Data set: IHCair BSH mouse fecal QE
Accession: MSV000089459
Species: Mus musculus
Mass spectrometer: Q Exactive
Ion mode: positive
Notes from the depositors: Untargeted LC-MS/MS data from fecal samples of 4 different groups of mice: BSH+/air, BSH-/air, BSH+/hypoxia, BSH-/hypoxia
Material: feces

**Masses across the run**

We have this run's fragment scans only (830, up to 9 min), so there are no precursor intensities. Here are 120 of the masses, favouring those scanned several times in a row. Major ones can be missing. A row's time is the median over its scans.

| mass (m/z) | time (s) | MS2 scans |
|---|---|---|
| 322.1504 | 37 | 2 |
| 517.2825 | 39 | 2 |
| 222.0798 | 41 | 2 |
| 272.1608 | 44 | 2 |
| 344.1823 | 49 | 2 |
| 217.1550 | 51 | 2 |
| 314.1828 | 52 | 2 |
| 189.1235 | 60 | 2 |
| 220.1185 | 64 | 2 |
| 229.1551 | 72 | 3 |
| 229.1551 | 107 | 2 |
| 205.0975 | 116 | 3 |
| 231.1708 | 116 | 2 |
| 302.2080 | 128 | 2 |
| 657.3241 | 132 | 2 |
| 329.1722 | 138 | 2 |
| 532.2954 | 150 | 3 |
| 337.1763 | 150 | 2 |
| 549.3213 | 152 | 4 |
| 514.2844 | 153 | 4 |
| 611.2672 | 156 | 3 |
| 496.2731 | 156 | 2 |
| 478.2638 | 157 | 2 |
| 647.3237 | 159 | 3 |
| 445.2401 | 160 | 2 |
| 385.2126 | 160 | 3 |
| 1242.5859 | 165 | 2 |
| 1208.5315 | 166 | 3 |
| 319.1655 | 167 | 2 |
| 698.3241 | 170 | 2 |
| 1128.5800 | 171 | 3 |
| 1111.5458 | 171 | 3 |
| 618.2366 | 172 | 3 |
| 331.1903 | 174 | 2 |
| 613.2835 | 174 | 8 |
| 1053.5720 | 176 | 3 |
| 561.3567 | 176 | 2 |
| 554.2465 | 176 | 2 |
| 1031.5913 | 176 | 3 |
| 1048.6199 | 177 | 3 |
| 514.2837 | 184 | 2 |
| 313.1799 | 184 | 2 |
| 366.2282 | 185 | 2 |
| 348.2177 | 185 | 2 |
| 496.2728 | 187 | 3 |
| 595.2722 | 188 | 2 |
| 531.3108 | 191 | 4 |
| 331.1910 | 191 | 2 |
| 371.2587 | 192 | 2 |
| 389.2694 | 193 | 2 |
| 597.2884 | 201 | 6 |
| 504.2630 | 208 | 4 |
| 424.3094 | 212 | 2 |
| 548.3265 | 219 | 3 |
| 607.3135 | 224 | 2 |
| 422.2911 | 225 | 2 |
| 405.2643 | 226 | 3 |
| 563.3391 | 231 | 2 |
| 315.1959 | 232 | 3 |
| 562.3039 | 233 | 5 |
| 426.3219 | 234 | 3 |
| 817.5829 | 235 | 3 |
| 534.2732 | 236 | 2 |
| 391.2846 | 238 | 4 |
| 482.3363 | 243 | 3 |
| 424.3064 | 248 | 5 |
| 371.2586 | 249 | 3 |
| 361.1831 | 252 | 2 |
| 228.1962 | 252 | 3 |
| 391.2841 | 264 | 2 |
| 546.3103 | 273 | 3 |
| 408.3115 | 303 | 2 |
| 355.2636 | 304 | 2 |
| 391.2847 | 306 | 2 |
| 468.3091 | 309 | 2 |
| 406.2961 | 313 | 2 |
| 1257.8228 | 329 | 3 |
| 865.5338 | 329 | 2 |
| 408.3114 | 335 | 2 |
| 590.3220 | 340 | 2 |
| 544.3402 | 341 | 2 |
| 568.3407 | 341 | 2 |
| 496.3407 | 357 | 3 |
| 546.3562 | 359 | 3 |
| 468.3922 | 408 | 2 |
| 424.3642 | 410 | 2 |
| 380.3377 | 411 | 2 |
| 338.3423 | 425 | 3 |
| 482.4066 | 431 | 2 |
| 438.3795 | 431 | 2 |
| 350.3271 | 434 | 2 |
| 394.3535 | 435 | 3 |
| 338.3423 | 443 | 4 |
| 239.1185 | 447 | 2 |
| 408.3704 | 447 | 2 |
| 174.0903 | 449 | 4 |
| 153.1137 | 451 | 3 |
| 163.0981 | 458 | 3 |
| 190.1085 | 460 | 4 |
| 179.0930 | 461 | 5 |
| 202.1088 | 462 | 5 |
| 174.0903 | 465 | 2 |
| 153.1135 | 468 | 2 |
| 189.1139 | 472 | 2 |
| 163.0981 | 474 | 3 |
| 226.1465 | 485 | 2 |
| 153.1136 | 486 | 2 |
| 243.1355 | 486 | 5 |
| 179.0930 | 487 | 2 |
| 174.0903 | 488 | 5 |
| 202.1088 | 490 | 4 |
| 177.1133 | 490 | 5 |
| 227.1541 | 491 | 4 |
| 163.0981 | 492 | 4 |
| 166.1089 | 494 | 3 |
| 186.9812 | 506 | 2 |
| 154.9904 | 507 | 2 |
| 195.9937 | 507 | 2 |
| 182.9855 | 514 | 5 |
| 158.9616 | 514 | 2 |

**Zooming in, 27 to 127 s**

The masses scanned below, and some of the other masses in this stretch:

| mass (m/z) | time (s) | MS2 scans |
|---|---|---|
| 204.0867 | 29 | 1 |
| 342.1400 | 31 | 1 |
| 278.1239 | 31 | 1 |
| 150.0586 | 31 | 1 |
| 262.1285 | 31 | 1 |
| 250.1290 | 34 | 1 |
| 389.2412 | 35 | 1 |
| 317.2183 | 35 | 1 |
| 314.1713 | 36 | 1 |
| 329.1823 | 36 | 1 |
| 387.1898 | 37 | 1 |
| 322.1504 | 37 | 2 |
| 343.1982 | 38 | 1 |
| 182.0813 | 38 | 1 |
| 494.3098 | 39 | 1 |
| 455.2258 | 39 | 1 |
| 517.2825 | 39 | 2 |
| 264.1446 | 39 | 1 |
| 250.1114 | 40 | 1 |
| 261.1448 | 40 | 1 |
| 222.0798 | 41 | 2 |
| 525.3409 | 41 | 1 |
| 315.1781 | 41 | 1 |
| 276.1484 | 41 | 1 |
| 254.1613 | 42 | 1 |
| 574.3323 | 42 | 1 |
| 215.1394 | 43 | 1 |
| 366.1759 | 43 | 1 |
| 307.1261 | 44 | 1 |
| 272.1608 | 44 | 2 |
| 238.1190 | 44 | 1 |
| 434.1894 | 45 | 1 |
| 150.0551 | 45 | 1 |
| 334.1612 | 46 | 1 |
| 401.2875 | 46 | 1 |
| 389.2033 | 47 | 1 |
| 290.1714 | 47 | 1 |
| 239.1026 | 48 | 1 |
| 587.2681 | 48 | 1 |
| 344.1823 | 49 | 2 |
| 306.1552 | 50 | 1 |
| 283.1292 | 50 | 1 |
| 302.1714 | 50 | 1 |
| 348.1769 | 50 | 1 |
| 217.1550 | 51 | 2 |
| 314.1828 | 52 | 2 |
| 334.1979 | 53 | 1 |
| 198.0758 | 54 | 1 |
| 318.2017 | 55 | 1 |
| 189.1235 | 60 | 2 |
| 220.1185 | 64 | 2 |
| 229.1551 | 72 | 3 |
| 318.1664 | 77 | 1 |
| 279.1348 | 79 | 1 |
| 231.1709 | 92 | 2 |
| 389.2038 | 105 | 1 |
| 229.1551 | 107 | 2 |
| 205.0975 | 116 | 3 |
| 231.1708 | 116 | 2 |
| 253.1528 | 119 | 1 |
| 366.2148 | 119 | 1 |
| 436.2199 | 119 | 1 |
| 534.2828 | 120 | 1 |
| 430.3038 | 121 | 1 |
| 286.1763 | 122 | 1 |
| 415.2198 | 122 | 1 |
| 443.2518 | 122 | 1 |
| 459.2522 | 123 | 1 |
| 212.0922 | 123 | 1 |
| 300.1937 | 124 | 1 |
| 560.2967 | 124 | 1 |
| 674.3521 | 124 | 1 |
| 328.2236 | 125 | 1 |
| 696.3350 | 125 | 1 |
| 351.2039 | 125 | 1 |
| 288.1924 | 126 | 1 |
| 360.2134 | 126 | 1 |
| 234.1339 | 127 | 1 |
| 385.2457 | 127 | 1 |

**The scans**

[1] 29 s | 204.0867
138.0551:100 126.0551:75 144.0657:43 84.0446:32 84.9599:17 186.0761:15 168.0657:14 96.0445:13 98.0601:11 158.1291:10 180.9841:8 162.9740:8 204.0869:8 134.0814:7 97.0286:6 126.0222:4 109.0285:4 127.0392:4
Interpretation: N-acetylglucosamine, C8H15NO6, [M+H-H2O]+, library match (level 2). SMILES CC(O)=NC1C(O)OC(CO)C(O)C1O Ambiguous: N-Acetyl-D-Mannosamine (CC(=O)NC(C=O)C(O)C(O)C(O)CO) fits too.
Peaks:
204.0869 = C8H14NO5+ precursor
186.0761 = C8H12NO4+
168.0657 = C8H10NO3+
144.0657 = C6H10NO3+
138.0551 = C7H8NO2+
127.0392 = C6H7O3+
126.0551 = C6H8NO2+
109.0285 = C6H5O2+
98.0601 = C5H8NO+
97.0286 = C5H5O2+
96.0445 = C5H6NO+
84.0446 = C4H6NO+

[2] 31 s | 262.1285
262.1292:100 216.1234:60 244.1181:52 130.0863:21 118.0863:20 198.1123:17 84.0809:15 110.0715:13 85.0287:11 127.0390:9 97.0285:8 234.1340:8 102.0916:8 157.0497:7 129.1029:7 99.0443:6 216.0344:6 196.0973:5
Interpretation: Tentative composition C11H20NO6+. Class: Carboxylic acids and derivatives.
Peaks:
262.1292 = C11H20NO6+ precursor
244.1181 = C11H18NO5+
234.1340 = C10H20NO5+
216.1234 = C10H18NO4+
198.1123 = C10H16NO3+
196.0973 = C10H14NO3+
157.0497 = C7H9O4+
130.0863 = C6H12NO2+
127.0390 = C6H7O3+
118.0863 = C5H12NO2+
102.0916 = C5H12NO+
99.0443 = C5H7O2+
97.0285 = C5H5O2+
85.0287 = C4H5O2+
84.0809 = C5H10N+

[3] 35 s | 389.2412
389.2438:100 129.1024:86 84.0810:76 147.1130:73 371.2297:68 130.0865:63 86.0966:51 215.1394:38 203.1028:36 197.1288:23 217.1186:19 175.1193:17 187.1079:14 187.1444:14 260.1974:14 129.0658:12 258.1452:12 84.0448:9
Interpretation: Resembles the [M+H]+ spectrum of glutaminylleucyllysine (CC(C)CC(NC(=O)C(N)CCC(N)=O)C(=O)NC(CCCCN)C(=O)O, m/z 388.2554); the precursor differs by +O -HN. That gives C17H32N4O6 ([M+H]+). The formula is firmer than the structure.
Peaks:
389.2438 = C17H33N4O6+ precursor
371.2297 = C17H31N4O5+
260.1974 = C12H26N3O3+
258.1452 = C11H20N3O4+
215.1394 = C10H19N2O3+
197.1288 = C10H17N2O2+
187.1444 = C9H19N2O2+
187.1079 = C8H15N2O3+
175.1193 = C6H15N4O2+
147.1130 = C6H15N2O2+
130.0865 = C6H12NO2+
129.1024 = C6H13N2O+
129.0658 = C5H9N2O2+
86.0966 = C5H12N+
84.0810 = C5H10N+
84.0448 = C4H6NO+

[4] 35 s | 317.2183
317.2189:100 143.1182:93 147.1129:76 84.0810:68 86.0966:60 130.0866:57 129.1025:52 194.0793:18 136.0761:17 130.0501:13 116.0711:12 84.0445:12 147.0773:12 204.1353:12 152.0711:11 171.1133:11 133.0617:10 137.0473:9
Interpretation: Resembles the [M+H]+ spectrum of isoleucylisoleucyllysine (CCC(C)C(N)C(=O)NC(C(=O)NC(CCCCN)C(=O)O)C(C)CC, m/z 373.2809); the precursor differs by -C4H8. Formula C14H28N4O4, [M+H]+. The formula is firmer than the structure.
Peaks:
317.2189 = C14H29N4O4+ precursor
204.1353 = C8H18N3O3+
171.1133 = C8H15N2O2+
147.1129 = C6H15N2O2+
143.1182 = C7H15N2O+
136.0761 = C8H10NO+
130.0866 = C6H12NO2+
130.0501 = C5H8NO3+
129.1025 = C6H13N2O+
116.0711 = C5H10NO2+
86.0966 = C5H12N+
84.0810 = C5H10N+
84.0445 = C4H6NO+

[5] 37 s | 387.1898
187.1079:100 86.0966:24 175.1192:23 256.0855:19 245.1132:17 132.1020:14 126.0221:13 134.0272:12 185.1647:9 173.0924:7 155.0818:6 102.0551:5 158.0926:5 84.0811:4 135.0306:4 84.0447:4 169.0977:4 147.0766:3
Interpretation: Small ions: 173.0924 C7H13N2O3+, 155.0818 C7H11N2O2+, 132.1020 C6H14NO2+, 86.0966 C5H12N+.

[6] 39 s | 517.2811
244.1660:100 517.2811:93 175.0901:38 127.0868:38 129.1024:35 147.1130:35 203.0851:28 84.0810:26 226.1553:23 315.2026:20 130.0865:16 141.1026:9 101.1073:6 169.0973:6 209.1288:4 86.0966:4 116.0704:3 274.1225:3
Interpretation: Ion C22H41N6O6S+, likely [M+H]+ of C22H40N6O6S; structure open. Class: Polypeptides.
Candidates for C22H40N6O6S [M+H]+, with the chance of each:
0.19 CSCCC(NC(=O)C(C)N)C(=O)NC(C)C(=O)N1CCCC1C(=O)NC(CCCCN)C(=O)O (in silico)
0.81 something else
Peaks:
517.2811 = C22H41N6O6S+ precursor
315.2026 = C14H27N4O4+
244.1660 = C11H22N3O3+
226.1553 = C11H20N3O2+
175.0901 = C7H15N2OS+
169.0973 = C8H13N2O2+
147.1130 = C6H15N2O2+
141.1026 = C7H13N2O+
130.0865 = C6H12NO2+
129.1024 = C6H13N2O+
127.0868 = C6H11N2O+
101.1073 = C5H13N2+
84.0810 = C5H10N+

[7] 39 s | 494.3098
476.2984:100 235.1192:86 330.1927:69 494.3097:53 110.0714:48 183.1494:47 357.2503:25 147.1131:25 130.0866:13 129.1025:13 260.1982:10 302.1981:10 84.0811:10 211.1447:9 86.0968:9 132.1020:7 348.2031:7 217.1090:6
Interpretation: Ion C23H40N7O5+, likely [M+H]+ of C23H39N7O5; structure open. Class: Polypeptides.
Candidates for C23H39N7O5 [M+H]+, with the chance of each:
0.07 CC(C)CC(NC(=O)C1CCCN1C(=O)C(N)Cc1cnc[nH]1)C(=O)NC(CCCCN)C(=O)O (in silico)
0.03 CCC(C)C(NC(=O)C1CCCN1C(=O)C(N)Cc1cnc[nH]1)C(=O)NC(CCCCN)C(=O)O (in silico)
0.90 something else
Peaks:
494.3097 = C23H40N7O5+ precursor
476.2984 = C23H38N7O4+
357.2503 = C17H33N4O4+
348.2031 = C17H26N5O3+
330.1927 = C17H24N5O2+
302.1981 = C16H24N5O+
235.1192 = C11H15N4O2+
217.1090 = C11H13N4O+
211.1447 = C11H19N2O2+
183.1494 = C10H19N2O+
147.1131 = C6H15N2O2+
132.1020 = C6H14NO2+
130.0866 = C6H12NO2+
129.1025 = C6H13N2O+
110.0714 = C5H8N3+
86.0968 = C5H12N+
84.0811 = C5H10N+

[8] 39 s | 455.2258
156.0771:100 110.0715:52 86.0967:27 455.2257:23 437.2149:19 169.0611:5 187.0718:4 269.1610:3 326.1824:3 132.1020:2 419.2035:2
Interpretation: Ion C19H31N6O7+, likely [M+H]+ of C19H30N6O7; structure open. Class: Polypeptides.
Candidates for C19H30N6O7 [M+H]+, with the chance of each:
0.12 CCC(C)C(NC(=O)CNC(=O)C(N)CCC(=O)O)C(=O)NC(Cc1cnc[nH]1)C(=O)O (in silico)
0.04 CC(C)CC(NC(=O)CNC(=O)C(N)CCC(=O)O)C(=O)NC(Cc1cnc[nH]1)C(=O)O (in silico)
0.84 something else
Peaks:
455.2257 = C19H31N6O7+ precursor
437.2149 = C19H29N6O6+
187.0718 = C7H11N2O4+
169.0611 = C7H9N2O3+
156.0771 = C6H10N3O2+
110.0715 = C5H8N3+
86.0967 = C5H12N+

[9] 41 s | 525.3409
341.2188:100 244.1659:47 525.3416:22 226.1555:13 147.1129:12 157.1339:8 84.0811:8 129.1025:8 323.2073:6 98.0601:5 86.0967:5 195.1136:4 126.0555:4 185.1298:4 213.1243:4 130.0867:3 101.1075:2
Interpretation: Ion C25H45N6O6+, likely [M+H]+ of C25H44N6O6; structure open. Class: Polypeptides.
Candidates for C25H44N6O6 [M+H]+, with the chance of each:
0.15 CCC(C)C(NC(=O)C(C)N)C(=O)N1CCCC1C(=O)N1CCCC1C(=O)NC(CCCCN)C(=O)O (in silico)
0.09 CC(C)CC(NC(=O)C(C)N)C(=O)N1CCCC1C(=O)N1CCCC1C(=O)NC(CCCCN)C(=O)O (in silico)
0.76 something else
Peaks:
525.3416 = C25H45N6O6+ precursor
341.2188 = C16H29N4O4+
323.2073 = C16H27N4O3+
244.1659 = C11H22N3O3+
226.1555 = C11H20N3O2+
195.1136 = C10H15N2O2+
157.1339 = C8H17N2O+
147.1129 = C6H15N2O2+
129.1025 = C6H13N2O+
126.0555 = C6H8NO2+
98.0601 = C5H8NO+
86.0967 = C5H12N+
84.0811 = C5H10N+

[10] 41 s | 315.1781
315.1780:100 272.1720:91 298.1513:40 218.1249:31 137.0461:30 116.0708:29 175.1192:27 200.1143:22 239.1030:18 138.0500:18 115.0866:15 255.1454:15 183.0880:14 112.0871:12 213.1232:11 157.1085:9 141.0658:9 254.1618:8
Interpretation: Ion C12H23N6O4+, likely [M+H]+ of C12H22N6O4; structure open. Class: Polypeptides.
Peaks:
315.1780 = C12H23N6O4+ precursor
298.1513 = C12H20N5O4+
272.1720 = C11H22N5O3+
255.1454 = C11H19N4O3+
254.1618 = C11H20N5O2+
218.1249 = C7H16N5O3+
213.1232 = C10H17N2O3+
200.1143 = C7H14N5O2+
183.0880 = C7H11N4O2+
175.1192 = C6H15N4O2+
157.1085 = C6H13N4O+
141.0658 = C6H9N2O2+
137.0461 = C5H5N4O+
116.0708 = C5H10NO2+
115.0866 = C5H11N2O+
112.0871 = C5H10N3+

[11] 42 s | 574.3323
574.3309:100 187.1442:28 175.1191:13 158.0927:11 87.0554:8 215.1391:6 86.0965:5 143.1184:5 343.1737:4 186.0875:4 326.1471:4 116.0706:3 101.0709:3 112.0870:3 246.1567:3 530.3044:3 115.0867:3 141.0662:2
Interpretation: Ion C23H44N9O8+, likely [M+H]+ of C23H43N9O8; structure open. Class: Polypeptides.
Candidates for C23H43N9O8 [M+H]+, with the chance of each:
0.13 CC(C)CC(NC(=O)C(N)C(C)O)C(=O)NC(CC(N)=O)C(=O)NC(C)C(=O)NC(CCCNC(=N)N)C(=O)O (in silico)
0.87 something else
Peaks:
574.3309 = C23H44N9O8+ precursor
530.3044 = C21H40N9O7+
343.1737 = C13H23N6O5+
326.1471 = C13H20N5O5+
246.1567 = C9H20N5O3+
215.1391 = C10H19N2O3+
187.1442 = C9H19N2O2+
186.0875 = C7H12N3O3+
175.1191 = C6H15N4O2+
158.0927 = C6H12N3O2+
143.1184 = C7H15N2O+
141.0662 = C6H9N2O2+
116.0706 = C5H10NO2+
115.0867 = C5H11N2O+
112.0870 = C5H10N3+
101.0709 = C4H9N2O+
87.0554 = C3H7N2O+
86.0965 = C5H12N+

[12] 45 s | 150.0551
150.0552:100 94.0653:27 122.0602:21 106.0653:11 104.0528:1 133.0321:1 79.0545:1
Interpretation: Composition C8H8NO2+; not identified further. Class: Pyridines and derivatives.
Peaks:
150.0552 = C8H8NO2+ precursor
122.0602 = C7H8NO+
106.0653 = C7H8N+
94.0653 = C6H8N+

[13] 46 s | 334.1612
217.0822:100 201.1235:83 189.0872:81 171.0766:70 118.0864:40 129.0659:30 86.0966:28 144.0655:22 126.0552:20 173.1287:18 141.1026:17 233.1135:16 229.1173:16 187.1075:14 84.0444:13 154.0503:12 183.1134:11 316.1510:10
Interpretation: Ion C13H24N3O7+, likely [M+H]+ of C13H23N3O7; structure open.
Candidates for C13H23N3O7 [M+H]+, with the chance of each:
0.30 Thr-Asp-Val, CC(C)C(NC(=O)C(CC(=O)O)NC(=O)C(N)C(C)O)C(=O)O
0.05 Asp-Thr-Val, CC(C)C(NC(=O)C(NC(=O)C(N)CC(=O)O)C(C)O)C(=O)O
0.65 something else
Peaks:
316.1510 = C13H22N3O6+
233.1135 = C9H17N2O5+
217.0822 = C8H13N2O5+
201.1235 = C9H17N2O3+
189.0872 = C7H13N2O4+
187.1075 = C8H15N2O3+
183.1134 = C9H15N2O2+
173.1287 = C8H17N2O2+
171.0766 = C7H11N2O3+
154.0503 = C7H8NO3+
144.0655 = C6H10NO3+
141.1026 = C7H13N2O+
129.0659 = C5H9N2O2+
126.0552 = C6H8NO2+
118.0864 = C5H12NO2+
86.0966 = C5H12N+
84.0444 = C4H6NO+

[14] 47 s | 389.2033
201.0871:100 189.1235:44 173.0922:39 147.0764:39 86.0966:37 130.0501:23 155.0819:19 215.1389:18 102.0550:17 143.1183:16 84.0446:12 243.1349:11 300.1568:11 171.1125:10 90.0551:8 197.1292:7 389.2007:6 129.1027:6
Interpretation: Ion C16H29N4O7+, likely [M+H]+ of C16H28N4O7; structure open. Class: Polypeptides.
Peaks:
389.2007 = C16H29N4O7+ precursor
300.1568 = C13H22N3O5+
243.1349 = C11H19N2O4+
215.1389 = C10H19N2O3+
201.0871 = C8H13N2O4+
197.1292 = C10H17N2O2+
189.1235 = C8H17N2O3+
173.0922 = C7H13N2O3+
171.1125 = C8H15N2O2+
155.0819 = C7H11N2O2+
147.0764 = C5H11N2O3+
143.1183 = C7H15N2O+
130.0501 = C5H8NO3+
129.1027 = C6H13N2O+
102.0550 = C4H8NO2+
90.0551 = C3H8NO2+
86.0966 = C5H12N+
84.0446 = C4H6NO+

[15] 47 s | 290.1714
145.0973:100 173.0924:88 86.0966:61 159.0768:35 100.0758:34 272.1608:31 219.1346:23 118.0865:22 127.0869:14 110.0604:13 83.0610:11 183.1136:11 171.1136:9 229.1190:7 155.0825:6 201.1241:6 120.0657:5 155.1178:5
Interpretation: Ion C12H24N3O5+, likely [M+H]+ of C12H23N3O5; structure open.
Peaks:
272.1608 = C12H22N3O4+
229.1190 = C10H17N2O4+
219.1346 = C9H19N2O4+
201.1241 = C9H17N2O3+
183.1136 = C9H15N2O2+
173.0924 = C7H13N2O3+
171.1136 = C8H15N2O2+
159.0768 = C6H11N2O3+
155.1178 = C8H15N2O+
155.0825 = C7H11N2O2+
145.0973 = C6H13N2O2+
127.0869 = C6H11N2O+
120.0657 = C4H10NO3+
118.0865 = C5H12NO2+
110.0604 = C6H8NO+
100.0758 = C5H10NO+
86.0966 = C5H12N+
83.0610 = C4H7N2+

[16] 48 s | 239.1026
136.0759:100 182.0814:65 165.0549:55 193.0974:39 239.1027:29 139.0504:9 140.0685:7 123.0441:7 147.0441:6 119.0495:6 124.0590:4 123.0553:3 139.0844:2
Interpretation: C11H14N2O4, seen as [M+H]+. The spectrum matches Gly-Tyr, NCC(O)=NC(Cc1ccc(O)cc1)C(=O)O (MSI level 2). Class: Organic acids and derivatives > Carboxylic acids and derivatives.
Peaks:
239.1027 = C11H15N2O4+ precursor
193.0974 = C10H13N2O2+
182.0814 = C9H12NO3+
165.0549 = C9H9O3+ (*C(Cc1ccc(O)cc1)C(=O)O)
147.0441 = C9H7O2+
136.0759 = C8H10NO+ tyrosine immonium
123.0441 = C7H7O2+
119.0495 = C8H7O+

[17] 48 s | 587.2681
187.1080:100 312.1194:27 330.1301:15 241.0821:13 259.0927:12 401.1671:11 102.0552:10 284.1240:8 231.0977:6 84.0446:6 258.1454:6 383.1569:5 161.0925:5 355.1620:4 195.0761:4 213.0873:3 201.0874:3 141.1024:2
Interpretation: Ion C24H39N6O11+, likely [M+H]+ of C24H38N6O11; structure open. Class: Polypeptides.
Candidates for C24H38N6O11 [M+H]+, with the chance of each:
0.20 CC(NC(=O)C1CCCN1C(=O)C(C)NC(=O)C(C)NC(=O)C(CCC(=O)O)NC(=O)C(N)CCC(=O)O)C(=O)O (in silico)
0.80 something else
Peaks:
401.1671 = C16H25N4O8+
330.1301 = C13H20N3O7+
312.1194 = C13H18N3O6+
284.1240 = C12H18N3O5+
259.0927 = C10H15N2O6+
258.1454 = C11H20N3O4+
241.0821 = C10H13N2O5+
231.0977 = C9H15N2O5+
187.1080 = C8H15N2O3+
161.0925 = C6H13N2O3+
102.0552 = C4H8NO2+
84.0446 = C4H6NO+

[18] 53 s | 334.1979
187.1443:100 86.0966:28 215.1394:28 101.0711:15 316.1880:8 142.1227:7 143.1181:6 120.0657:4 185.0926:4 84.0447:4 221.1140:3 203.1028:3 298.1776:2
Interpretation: Ion C14H28N3O6+, likely [M+H]+ of C14H27N3O6; structure open. Class: Polypeptides.
Candidates for C14H27N3O6 [M+H]+, with the chance of each:
0.19 Thr-Leu-Thr, CC(C)CC(NC(=O)C(N)C(C)O)C(=O)NC(C(=O)O)C(C)O
0.11 Thr-Ile-Thr, CCC(C)C(NC(=O)C(N)C(C)O)C(=O)NC(C(=O)O)C(C)O
0.70 something else
Peaks:
316.1880 = C14H26N3O5+
215.1394 = C10H19N2O3+
187.1443 = C9H19N2O2+
185.0926 = C8H13N2O3+
143.1181 = C7H15N2O+
142.1227 = C8H16NO+
120.0657 = C4H10NO3+
101.0711 = C4H9N2O+
86.0966 = C5H12N+

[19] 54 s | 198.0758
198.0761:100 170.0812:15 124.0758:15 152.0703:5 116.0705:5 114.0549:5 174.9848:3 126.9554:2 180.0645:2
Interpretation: Likely Succinyl-L-proline, O=C(O)CCC(=O)N1CCCC1C(=O)O (C9H13NO5, [M+H-H2O]+).
Candidates for C9H13NO5 [M+H-H2O]+, with the chance of each:
0.81 Succinyl-L-proline, O=C(O)CCC(=O)N1CCCC1C(=O)O
0.19 something else
Peaks:
198.0761 = C9H12NO4+ precursor
170.0812 = C8H12NO3+
152.0703 = C8H10NO2+
124.0758 = C7H10NO+
116.0705 = C5H10NO2+ (*N1CCCC1C(=O)O)
114.0549 = C5H8NO2+ (*N1CCCC1C(=O)O)

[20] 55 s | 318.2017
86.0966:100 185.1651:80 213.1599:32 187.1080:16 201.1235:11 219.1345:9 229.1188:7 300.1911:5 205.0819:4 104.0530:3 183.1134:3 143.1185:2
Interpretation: Tentatively Ile-Ser-Val, CCC(C)C(N)C(=O)NC(CO)C(=O)NC(C(=O)O)C(C)C or a related isomer (C14H27N3O5, [M+H]+). Class: Polypeptides.
Peaks:
300.1911 = C14H26N3O4+
229.1188 = C10H17N2O4+
219.1345 = C9H19N2O4+
213.1599 = C11H21N2O2+
205.0819 = C7H13N2O5+
201.1235 = C9H17N2O3+
187.1080 = C8H15N2O3+
185.1651 = C10H21N2O+
86.0966 = C5H12N+

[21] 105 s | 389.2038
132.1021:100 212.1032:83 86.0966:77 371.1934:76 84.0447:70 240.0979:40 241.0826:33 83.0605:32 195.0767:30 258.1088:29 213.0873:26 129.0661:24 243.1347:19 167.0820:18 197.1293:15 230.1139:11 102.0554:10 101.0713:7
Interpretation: Ion C16H29N4O7+, likely [M+H]+ of C16H28N4O7; structure open. Class: Carboxylic acids and derivatives.
Candidates for C16H28N4O7 [M+H]+, with the chance of each:
0.34 Gln-Glu-Leu, CC(C)CC(NC(=O)C(CCC(=O)O)NC(=O)C(N)CCC(N)=O)C(=O)O
0.09 Gln-Glu-Ile, CCC(C)C(NC(=O)C(CCC(=O)O)NC(=O)C(N)CCC(N)=O)C(=O)O
0.08 Glu-Gln-Leu, CC(C)CC(NC(=O)C(CCC(N)=O)NC(=O)C(N)CCC(=O)O)C(=O)O
0.49 something else
Peaks:
371.1934 = C16H27N4O6+
258.1088 = C10H16N3O5+
243.1347 = C11H19N2O4+
241.0826 = C10H13N2O5+
240.0979 = C10H14N3O4+
230.1139 = C9H16N3O4+
213.0873 = C9H13N2O4+
212.1032 = C9H14N3O3+
197.1293 = C10H17N2O2+
195.0767 = C9H11N2O3+
167.0820 = C8H11N2O2+
132.1021 = C6H14NO2+
129.0661 = C5H9N2O2+
102.0554 = C4H8NO2+
101.0713 = C4H9N2O+
86.0966 = C5H12N+
84.0447 = C4H6NO+
83.0605 = C4H7N2+

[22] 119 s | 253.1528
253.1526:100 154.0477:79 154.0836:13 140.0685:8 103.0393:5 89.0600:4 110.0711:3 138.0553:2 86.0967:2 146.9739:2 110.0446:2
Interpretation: Tentative composition C11H22N2NaO3+.
Peaks:
253.1526 = C11H22N2NaO3+ precursor
154.0836 = C6H13NNaO2+
154.0477 = C5H9NNaO3+
140.0685 = C5H11NNaO2+
103.0393 = C4H7O3+

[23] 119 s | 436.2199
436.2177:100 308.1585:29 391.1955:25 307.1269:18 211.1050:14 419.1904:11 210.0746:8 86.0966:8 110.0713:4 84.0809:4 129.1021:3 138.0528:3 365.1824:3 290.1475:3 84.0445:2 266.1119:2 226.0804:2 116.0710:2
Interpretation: Ion C18H31N5NaO6+, likely [M+Na]+ of C18H31N5O6; structure open. Class: Polypeptides.
Candidates for C18H31N5O6 [M+Na]+, with the chance of each:
0.07 CC(C)CC(N)C(=O)NCC(=O)N1CCCC1C(=O)NC(CCC(N)=O)C(=O)O (in silico)
0.03 CCC(C)C(N)C(=O)NCC(=O)N1CCCC1C(=O)NC(CCC(N)=O)C(=O)O (in silico)
0.90 something else
Peaks:
436.2177 = C18H31N5NaO6+ precursor
419.1904 = C18H28N4NaO6+
391.1955 = C17H28N4NaO5+
365.1824 = C17H25N4O5+
308.1585 = C13H23N3NaO4+
307.1269 = C13H20N2NaO5+
266.1119 = C10H17N3NaO4+
226.0804 = C7H13N3NaO4+
138.0528 = C5H9NNaO2+
129.1021 = C6H13N2O+
116.0710 = C5H10NO2+
110.0713 = C5H8N3+
86.0966 = C5H12N+
84.0809 = C5H10N+
84.0445 = C4H6NO+

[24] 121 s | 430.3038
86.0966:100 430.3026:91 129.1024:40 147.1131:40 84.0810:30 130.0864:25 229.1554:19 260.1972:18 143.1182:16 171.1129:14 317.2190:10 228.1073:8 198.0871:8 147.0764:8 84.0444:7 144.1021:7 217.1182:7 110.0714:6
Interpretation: Ion C20H40N5O5+, likely [M+H]+ of C20H39N5O5; structure open. Class: Polypeptides.
Peaks:
430.3026 = C20H40N5O5+ precursor
317.2190 = C14H29N4O4+
260.1972 = C12H26N3O3+
229.1554 = C11H21N2O3+
217.1182 = C9H17N2O4+
198.0871 = C8H12N3O3+
171.1129 = C8H15N2O2+
147.1131 = C6H15N2O2+
147.0764 = C5H11N2O3+
144.1021 = C7H14NO2+
143.1182 = C7H15N2O+
130.0864 = C6H12NO2+
129.1024 = C6H13N2O+
110.0714 = C5H8N3+
86.0966 = C5H12N+
84.0810 = C5H10N+
84.0444 = C4H6NO+

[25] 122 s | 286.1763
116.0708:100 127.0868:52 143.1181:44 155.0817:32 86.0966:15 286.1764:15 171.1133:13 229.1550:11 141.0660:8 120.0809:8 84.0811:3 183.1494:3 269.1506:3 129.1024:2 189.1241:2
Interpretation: Composition C13H24N3O4+; not identified further. Class: Carboxylic acids and derivatives. May be an in-source fragment.
Peaks:
286.1764 = C13H24N3O4+ precursor
229.1550 = C11H21N2O3+
171.1133 = C8H15N2O2+
155.0817 = C7H11N2O2+
143.1181 = C7H15N2O+
141.0660 = C6H9N2O2+
127.0868 = C6H11N2O+
120.0809 = C8H10N+
116.0708 = C5H10NO2+
86.0966 = C5H12N+

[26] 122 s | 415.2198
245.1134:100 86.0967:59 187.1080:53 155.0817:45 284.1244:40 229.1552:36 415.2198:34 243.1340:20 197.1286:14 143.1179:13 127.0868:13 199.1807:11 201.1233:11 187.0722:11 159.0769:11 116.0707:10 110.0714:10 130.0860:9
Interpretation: Tentative composition C18H31N4O7+.
Peaks:
415.2198 = C18H31N4O7+ precursor
284.1244 = C12H18N3O5+
245.1134 = C10H17N2O5+
243.1340 = C11H19N2O4+
229.1552 = C11H21N2O3+
201.1233 = C9H17N2O3+
199.1807 = C11H23N2O+
197.1286 = C10H17N2O2+
187.1080 = C8H15N2O3+
187.0722 = C7H11N2O4+
159.0769 = C6H11N2O3+
155.0817 = C7H11N2O2+
143.1179 = C7H15N2O+
130.0860 = C6H12NO2+
127.0868 = C6H11N2O+
116.0707 = C5H10NO2+
110.0714 = C5H8N3+
86.0967 = C5H12N+

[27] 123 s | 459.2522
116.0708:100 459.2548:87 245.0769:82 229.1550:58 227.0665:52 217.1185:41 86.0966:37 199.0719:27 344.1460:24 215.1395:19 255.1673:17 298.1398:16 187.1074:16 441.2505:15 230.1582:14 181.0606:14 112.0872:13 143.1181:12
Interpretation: Ranked ion formulas (unconfirmed): C22H39N2O6S+ 0.42. Small ions: 143.1181 C7H15N2O+, 116.0708 C5H10NO2+, 112.0872 C5H10N3+, 86.0966 C5H12N+.

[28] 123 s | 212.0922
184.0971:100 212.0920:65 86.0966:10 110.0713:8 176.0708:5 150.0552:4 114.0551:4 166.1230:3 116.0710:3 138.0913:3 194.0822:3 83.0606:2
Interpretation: Composition C10H14NO4+; not identified further.
Peaks:
212.0920 = C10H14NO4+ precursor
184.0971 = C9H14NO3+
176.0708 = C10H10NO2+
150.0552 = C8H8NO2+

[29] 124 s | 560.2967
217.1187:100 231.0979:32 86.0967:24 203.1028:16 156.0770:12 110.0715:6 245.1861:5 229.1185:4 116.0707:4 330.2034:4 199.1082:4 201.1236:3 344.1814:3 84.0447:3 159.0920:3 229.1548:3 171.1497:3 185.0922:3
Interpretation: Ion C24H42N5O10+, likely [M+H]+ of C24H41N5O10; structure open. Class: Polypeptides.
Candidates for C24H41N5O10 [M+H]+, with the chance of each:
0.12 CCC(C)C(NC(=O)C(CCC(=O)O)NC(=O)C(N)C(C)O)C(=O)N1CCCC1C(=O)NC(C(=O)O)C(C)O (in silico)
0.07 CC(C)CC(NC(=O)C(CCC(=O)O)NC(=O)C(N)C(C)O)C(=O)N1CCCC1C(=O)NC(C(=O)O)C(C)O (in silico)
0.81 something else
Peaks:
330.2034 = C15H28N3O5+
245.1861 = C12H25N2O3+
231.0979 = C9H15N2O5+
229.1185 = C10H17N2O4+
217.1187 = C9H17N2O4+
203.1028 = C8H15N2O4+
156.0770 = C6H10N3O2+
116.0707 = C5H10NO2+
110.0715 = C5H8N3+
86.0967 = C5H12N+

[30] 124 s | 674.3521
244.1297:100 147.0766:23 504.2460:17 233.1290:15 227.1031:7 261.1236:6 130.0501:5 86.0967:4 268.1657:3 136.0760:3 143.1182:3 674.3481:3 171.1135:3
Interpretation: Tentatively CC(N)C(=O)NC(C(=O)N1CCCC1C(=O)NC(Cc1ccc(O)cc1)C(=O)N1CCCC1C(=O)NC(CCC(N)=O)C(=O)O)C(C)C or a related isomer (C32H47N7O9, [M+H]+).
Peaks:
674.3481 = C32H48N7O9+ precursor
504.2460 = C24H34N5O7+
261.1236 = C14H17N2O3+
244.1297 = C10H18N3O4+
233.1290 = C13H17N2O2+
227.1031 = C10H15N2O4+
147.0766 = C5H11N2O3+
130.0501 = C5H8NO3+
86.0967 = C5H12N+

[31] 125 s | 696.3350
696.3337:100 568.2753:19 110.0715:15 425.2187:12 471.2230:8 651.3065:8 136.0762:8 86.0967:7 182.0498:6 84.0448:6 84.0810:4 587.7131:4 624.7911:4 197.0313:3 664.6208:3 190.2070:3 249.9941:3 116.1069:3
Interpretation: Appears at about the same time as scan 30, and together they fit one molecule, C32H47N7O9, as [M+H]+ there and [M+Na]+ here. So this ion is probably C32H47N7NaO9+.
Peaks:
696.3337 = C32H47N7NaO9+ precursor
197.0313 = C6H5N4O4+
136.0762 = C8H10NO+
116.1069 = C6H14NO+
110.0715 = C5H8N3+
86.0967 = C5H12N+
84.0810 = C5H10N+
84.0448 = C4H6NO+

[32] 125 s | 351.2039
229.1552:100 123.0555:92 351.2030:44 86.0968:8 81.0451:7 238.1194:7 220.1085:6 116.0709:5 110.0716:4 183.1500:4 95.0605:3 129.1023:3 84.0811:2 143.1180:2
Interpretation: Ion C17H27N4O4+, likely [M+H]+ of C17H26N4O4; structure open. Class: Carboxylic acids and derivatives.
Peaks:
351.2030 = C17H27N4O4+ precursor
238.1194 = C11H16N3O3+
229.1552 = C11H21N2O3+
220.1085 = C11H14N3O2+
123.0555 = C6H7N2O+
116.0709 = C5H10NO2+
86.0968 = C5H12N+
81.0451 = C4H5N2+

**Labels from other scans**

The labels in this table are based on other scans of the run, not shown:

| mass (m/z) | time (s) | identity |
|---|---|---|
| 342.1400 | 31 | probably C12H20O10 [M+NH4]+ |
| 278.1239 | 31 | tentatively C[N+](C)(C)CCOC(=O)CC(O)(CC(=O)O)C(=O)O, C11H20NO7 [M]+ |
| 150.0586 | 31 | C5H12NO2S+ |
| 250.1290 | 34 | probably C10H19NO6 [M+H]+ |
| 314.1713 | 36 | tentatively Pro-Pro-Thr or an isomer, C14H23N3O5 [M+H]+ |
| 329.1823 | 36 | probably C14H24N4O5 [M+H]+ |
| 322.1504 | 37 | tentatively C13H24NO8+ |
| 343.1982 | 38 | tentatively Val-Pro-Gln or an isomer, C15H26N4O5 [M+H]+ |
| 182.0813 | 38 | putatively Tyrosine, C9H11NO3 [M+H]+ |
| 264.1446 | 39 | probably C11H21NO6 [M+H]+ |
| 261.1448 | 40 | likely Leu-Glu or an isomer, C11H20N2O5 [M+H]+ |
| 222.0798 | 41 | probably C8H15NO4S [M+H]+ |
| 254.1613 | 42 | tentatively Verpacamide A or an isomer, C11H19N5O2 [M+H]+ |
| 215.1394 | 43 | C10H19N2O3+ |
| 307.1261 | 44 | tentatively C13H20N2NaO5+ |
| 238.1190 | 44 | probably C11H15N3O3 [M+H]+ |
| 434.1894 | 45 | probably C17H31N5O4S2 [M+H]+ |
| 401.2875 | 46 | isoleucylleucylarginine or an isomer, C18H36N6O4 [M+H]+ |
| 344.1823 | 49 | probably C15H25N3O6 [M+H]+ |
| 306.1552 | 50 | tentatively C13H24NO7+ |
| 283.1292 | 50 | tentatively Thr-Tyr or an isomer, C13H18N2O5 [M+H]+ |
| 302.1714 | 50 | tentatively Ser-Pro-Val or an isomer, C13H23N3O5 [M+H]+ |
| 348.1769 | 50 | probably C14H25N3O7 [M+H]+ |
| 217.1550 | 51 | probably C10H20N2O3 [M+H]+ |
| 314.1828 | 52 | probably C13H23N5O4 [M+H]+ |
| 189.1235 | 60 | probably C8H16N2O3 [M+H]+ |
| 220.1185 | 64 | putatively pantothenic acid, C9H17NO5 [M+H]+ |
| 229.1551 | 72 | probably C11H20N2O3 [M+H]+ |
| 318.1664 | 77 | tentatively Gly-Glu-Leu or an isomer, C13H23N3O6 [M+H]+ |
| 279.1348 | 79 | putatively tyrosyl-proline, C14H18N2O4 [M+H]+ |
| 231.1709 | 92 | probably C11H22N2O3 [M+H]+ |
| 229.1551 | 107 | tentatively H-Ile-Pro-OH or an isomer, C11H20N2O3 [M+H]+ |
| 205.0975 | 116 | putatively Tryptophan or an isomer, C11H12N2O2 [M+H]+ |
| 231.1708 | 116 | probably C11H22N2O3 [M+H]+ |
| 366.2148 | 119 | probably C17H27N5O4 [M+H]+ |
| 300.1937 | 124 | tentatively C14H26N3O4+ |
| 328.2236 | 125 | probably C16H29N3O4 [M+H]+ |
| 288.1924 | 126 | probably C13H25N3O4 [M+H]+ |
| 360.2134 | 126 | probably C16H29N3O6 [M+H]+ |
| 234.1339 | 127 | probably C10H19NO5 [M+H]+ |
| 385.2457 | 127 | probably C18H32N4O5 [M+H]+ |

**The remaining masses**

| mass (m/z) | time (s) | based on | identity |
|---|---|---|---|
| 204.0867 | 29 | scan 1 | putatively N-acetylglucosamine or an isomer, C8H15NO6 [M+H-H2O]+ |
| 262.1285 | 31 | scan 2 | tentatively C11H20NO6+ |
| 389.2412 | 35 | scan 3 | probably C17H32N4O6 [M+H]+ |
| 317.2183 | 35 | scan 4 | probably C14H28N4O4 [M+H]+ |
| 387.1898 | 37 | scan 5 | unknown |
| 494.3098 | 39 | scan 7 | probably C23H39N7O5 [M+H]+ |
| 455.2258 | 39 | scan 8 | probably C19H30N6O7 [M+H]+ |
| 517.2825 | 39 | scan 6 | probably C22H40N6O6S [M+H]+ |
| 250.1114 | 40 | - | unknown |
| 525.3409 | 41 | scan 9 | probably C25H44N6O6 [M+H]+ |
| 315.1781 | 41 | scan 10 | probably C12H22N6O4 [M+H]+ |
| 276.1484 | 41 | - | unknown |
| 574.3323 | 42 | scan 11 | probably C23H43N9O8 [M+H]+ |
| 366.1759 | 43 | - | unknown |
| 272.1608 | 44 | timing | probably [M+H-H2O]+ of the molecule that gives 290.1714 (C12H23N3O5) |
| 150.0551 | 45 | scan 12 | C8H8NO2+ |
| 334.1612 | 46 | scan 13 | probably C13H23N3O7 [M+H]+ |
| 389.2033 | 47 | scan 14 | probably C16H28N4O7 [M+H]+ |
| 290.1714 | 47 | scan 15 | probably C12H23N3O5 [M+H]+ |
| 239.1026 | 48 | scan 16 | putatively Gly-Tyr, C11H14N2O4 [M+H]+ |
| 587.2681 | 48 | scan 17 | probably C24H38N6O11 [M+H]+ |
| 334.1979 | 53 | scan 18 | probably C14H27N3O6 [M+H]+ |
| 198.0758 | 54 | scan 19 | likely Succinyl-L-proline, C9H13NO5 [M+H-H2O]+ |
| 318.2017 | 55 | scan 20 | tentatively Ile-Ser-Val or an isomer, C14H27N3O5 [M+H]+ |
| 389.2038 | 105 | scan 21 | probably C16H28N4O7 [M+H]+ |
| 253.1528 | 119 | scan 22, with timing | probably [M+Na]+ of the molecule that gives 231.1708 (C11H22N2O3) |
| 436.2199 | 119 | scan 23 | probably C18H31N5O6 [M+Na]+ |
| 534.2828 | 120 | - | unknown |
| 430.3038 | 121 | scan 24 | probably C20H39N5O5 [M+H]+ |
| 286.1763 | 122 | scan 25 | C13H24N3O4+ |
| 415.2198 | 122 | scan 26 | tentatively C18H31N4O7+ |
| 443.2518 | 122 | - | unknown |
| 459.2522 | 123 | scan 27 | unknown |
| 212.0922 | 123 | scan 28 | C10H14NO4+ |
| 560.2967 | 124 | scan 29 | probably C24H41N5O10 [M+H]+ |
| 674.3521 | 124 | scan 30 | tentatively CC(N)C(=O)NC(C(=O)N1CCCC1C(=O)NC(Cc1ccc(O)cc1)C(=O)N1CCCC1C(=O)NC(CCC(N)=O)C(=O)O)C(C)C or an isomer, C32H47N7O9 [M+H]+ |
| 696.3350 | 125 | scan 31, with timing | probably [M+Na]+ of the molecule that gives 674.3521 (C32H47N7O9) |
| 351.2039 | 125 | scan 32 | probably C17H26N4O4 [M+H]+ |

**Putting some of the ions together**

- At 47 s, 2 masses probably come from one molecule, C12H23N3O5: 290.1714 [M+H]+ and 272.1608 [M+H-H2O]+.
- At 116 s, 2 masses probably come from one molecule, C11H22N2O3: 231.1708 [M+H]+ and 253.1528 [M+Na]+.
- At 124 s, 2 masses probably come from one molecule, tentatively CC(N)C(=O)NC(C(=O)N1CCCC1C(=O)NC(Cc1ccc(O)cc1)C(=O)N1CCCC1C(=O)NC(CCC(N)=O)C(=O)O)C(C)C or an isomer (C32H47N7O9): 674.3521 [M+H]+ and 696.3350 [M+Na]+.